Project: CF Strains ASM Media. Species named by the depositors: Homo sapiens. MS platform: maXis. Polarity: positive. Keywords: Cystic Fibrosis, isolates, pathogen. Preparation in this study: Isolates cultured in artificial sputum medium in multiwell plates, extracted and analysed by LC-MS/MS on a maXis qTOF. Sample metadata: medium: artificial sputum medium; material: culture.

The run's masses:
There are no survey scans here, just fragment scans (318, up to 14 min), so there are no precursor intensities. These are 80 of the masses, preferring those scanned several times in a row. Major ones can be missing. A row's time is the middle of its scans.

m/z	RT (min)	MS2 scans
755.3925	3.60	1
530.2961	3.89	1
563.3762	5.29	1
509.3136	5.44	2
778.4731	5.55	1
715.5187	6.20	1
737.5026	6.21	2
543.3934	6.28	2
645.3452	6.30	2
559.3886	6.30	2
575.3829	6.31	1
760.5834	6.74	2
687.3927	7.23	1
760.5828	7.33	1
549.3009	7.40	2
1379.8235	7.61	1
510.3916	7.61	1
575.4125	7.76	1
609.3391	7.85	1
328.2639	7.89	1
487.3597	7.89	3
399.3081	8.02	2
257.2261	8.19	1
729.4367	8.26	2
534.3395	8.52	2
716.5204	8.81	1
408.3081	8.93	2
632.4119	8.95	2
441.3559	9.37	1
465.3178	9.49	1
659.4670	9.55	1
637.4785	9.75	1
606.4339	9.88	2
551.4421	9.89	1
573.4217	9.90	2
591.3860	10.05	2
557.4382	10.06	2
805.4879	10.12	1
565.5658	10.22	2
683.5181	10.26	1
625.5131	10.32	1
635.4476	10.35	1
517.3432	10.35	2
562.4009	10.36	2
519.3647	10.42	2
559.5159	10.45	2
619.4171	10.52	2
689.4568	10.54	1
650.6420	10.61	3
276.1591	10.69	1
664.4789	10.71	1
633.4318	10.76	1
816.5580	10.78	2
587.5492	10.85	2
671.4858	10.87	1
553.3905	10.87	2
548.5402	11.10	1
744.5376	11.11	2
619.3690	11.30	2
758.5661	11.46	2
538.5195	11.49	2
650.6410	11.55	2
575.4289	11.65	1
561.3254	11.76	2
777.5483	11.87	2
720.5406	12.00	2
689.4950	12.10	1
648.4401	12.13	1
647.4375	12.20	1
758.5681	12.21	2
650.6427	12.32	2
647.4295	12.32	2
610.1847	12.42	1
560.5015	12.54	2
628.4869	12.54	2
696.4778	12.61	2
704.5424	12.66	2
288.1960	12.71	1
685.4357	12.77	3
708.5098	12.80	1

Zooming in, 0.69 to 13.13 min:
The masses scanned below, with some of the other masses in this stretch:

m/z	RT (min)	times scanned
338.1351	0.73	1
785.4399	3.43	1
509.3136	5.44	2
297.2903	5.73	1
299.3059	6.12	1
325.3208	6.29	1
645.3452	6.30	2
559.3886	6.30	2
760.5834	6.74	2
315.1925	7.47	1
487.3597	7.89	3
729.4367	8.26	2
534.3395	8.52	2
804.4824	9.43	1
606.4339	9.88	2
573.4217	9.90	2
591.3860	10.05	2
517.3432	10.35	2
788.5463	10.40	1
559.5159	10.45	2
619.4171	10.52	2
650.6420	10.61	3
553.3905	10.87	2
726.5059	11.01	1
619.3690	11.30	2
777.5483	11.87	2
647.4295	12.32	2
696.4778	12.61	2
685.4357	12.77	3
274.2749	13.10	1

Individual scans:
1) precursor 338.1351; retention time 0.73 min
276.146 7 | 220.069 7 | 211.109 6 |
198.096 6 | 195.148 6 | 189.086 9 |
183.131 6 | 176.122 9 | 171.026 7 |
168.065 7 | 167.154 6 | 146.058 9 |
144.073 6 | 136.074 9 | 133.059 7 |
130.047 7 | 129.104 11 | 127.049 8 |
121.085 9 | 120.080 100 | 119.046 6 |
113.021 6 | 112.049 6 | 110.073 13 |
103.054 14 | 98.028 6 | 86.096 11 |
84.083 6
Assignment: Small ions: 86.096 C5H12N+.

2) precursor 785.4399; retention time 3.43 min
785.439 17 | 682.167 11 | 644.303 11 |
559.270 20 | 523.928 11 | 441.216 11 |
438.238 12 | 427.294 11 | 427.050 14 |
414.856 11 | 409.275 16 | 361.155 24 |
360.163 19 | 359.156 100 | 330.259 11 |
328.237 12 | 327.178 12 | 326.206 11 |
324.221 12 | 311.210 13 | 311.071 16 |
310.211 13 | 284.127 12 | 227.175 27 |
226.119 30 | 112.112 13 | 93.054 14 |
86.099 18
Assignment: Small ions: 112.112 C7H14N+, 93.054 C3H9O3+.

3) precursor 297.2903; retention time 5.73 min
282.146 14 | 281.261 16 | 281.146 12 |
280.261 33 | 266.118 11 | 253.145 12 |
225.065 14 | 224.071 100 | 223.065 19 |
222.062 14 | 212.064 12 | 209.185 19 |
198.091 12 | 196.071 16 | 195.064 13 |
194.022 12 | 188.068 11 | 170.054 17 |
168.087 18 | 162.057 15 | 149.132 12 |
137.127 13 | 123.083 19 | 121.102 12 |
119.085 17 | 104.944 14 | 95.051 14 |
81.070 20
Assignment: Ion formula probably C18H37N2O+. Much of the strong signal is not assigned to this ion.

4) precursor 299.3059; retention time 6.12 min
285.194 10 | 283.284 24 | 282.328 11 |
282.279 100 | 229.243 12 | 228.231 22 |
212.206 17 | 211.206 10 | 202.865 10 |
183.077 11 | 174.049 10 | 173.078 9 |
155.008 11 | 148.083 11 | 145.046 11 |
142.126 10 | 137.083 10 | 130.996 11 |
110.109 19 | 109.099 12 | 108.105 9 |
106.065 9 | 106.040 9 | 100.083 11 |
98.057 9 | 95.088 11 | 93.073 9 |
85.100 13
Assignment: C18H39N2O+; most likely C18H38N2O as [M+H]+. No structure assigned.
Fragment ions: 85.100 = C6H13+; 211.206 = C14H27O+; 228.231 = C14H30NO+; 282.279 = C18H36NO+
Chance of each structure for C18H38N2O [M+H]+: N-(4-aminobutyl)tetradecanamide, CCCCCCCCCCCCCC(=O)NCCCCN 0.21; CCCCCCCCCCCCCCC(=O)NCCCN (in silico) 0.03; other 0.76

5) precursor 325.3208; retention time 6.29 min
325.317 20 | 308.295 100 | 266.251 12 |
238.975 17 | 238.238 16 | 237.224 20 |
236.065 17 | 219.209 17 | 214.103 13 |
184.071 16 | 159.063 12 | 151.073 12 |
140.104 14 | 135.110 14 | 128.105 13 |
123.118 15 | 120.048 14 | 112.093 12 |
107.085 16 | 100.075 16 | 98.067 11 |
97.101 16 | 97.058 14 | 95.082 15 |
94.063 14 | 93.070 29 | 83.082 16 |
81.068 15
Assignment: C20H41N2O+; most likely C20H40N2O as [M+H]+. No structure assigned. Much of the strong signal is not assigned to this ion.

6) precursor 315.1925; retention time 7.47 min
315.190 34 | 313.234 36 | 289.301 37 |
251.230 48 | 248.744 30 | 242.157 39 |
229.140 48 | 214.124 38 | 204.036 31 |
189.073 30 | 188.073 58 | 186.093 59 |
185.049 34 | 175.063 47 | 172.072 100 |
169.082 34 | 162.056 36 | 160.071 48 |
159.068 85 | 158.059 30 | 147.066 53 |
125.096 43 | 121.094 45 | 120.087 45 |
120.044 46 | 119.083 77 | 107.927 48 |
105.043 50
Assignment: Ion formula probably C18H28NaO3+. Another ion of the same compound would help confirm this.

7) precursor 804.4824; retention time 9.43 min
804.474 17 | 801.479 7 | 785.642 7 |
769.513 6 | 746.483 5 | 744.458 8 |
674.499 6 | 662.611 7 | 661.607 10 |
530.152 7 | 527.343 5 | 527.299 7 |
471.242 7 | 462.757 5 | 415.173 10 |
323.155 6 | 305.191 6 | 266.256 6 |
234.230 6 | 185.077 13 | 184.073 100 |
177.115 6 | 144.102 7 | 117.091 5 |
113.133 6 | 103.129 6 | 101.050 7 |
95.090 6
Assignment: Ion formula probably C44H71NO10P+.
Fragment ions: 113.133 = C8H17+; 117.091 = C6H13O2+; 144.102 = C7H14NO2+; 184.073 = C5H15NO4P+; 305.191 = C22H25O+; 674.499 = C40H68NO7+; 744.458 = C42H67NO8P+; 804.474 = precursor

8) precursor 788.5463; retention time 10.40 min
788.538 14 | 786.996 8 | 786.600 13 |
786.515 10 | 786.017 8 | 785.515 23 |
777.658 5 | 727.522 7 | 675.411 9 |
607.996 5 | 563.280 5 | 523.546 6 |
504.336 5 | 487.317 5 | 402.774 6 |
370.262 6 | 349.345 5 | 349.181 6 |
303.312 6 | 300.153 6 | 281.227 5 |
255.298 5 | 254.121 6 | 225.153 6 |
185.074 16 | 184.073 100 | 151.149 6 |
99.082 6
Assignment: Ion formula probably C42H79NO10P+. Class: Glycerophospholipids.
Fragment ions: 99.082 = C6H11O+; 151.149 = C11H19+; 184.073 = C5H15NO4P+; 281.227 = C21H29+; 349.181 = C23H25O3+; 349.345 = C24H45O+; 487.317 = C26H48O6P+; 523.546 = C35H71O2+; 788.538 = precursor

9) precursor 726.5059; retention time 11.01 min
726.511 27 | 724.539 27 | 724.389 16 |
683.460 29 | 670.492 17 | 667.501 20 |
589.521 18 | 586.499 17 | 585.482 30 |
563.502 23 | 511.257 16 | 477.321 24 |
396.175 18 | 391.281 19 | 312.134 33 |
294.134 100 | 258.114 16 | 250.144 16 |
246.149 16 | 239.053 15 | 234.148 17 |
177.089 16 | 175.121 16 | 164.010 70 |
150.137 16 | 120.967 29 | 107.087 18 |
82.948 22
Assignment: A weak lead: PC 30:1, C38H74NO8P, [M+Na]+. Another ion of the same compound would help confirm this.
Fragment ions: 107.087 = C8H11+; 177.089 = C9H14NaO2+; 246.149 = C15H20NO2+; 250.144 = C14H20NO3+; 258.114 = C15H16NO3+; 585.482 = C36H66NaO4+; 586.499 = C34H69NO4P+; 667.501 = C37H73NaO6P+; 683.460 = C36H69NaO8P+; 726.511 = precursor

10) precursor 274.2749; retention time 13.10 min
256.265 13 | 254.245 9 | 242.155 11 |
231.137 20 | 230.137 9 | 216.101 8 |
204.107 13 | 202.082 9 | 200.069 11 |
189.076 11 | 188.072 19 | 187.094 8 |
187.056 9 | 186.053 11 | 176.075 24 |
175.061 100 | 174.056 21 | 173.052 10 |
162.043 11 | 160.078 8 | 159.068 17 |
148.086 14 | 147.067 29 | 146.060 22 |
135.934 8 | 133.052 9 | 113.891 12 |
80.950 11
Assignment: Ion formula probably C16H36NO2+. Much of the strong signal is not assigned to this ion.

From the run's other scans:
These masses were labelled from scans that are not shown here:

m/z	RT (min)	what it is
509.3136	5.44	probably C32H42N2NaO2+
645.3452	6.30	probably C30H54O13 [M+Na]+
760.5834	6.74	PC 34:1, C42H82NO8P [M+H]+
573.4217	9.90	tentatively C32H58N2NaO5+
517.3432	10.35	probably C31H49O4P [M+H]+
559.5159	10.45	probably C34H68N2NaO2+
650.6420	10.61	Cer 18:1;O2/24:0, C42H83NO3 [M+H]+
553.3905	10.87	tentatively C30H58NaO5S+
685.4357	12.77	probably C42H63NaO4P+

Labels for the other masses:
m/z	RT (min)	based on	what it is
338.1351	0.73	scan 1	unlabelled
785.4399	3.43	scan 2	unlabelled
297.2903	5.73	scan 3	tentatively C18H37N2O+ (the spectrum may be mixed)
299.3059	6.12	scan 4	probably C18H38N2O [M+H]+
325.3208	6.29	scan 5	probably C20H40N2O [M+H]+ (the spectrum may be mixed)
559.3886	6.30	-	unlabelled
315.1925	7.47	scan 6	tentatively C18H28NaO3+
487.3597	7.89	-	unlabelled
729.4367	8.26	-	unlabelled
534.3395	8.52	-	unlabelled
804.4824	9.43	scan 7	tentatively C44H71NO10P+
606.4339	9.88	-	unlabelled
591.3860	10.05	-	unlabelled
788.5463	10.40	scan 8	tentatively C42H79NO10P+
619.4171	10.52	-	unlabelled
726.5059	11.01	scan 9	tentatively PC 30:1, C38H74NO8P [M+Na]+
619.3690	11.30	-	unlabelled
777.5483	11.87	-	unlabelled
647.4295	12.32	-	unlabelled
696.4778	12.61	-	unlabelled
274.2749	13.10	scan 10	tentatively C16H36NO2+ (the spectrum may be mixed)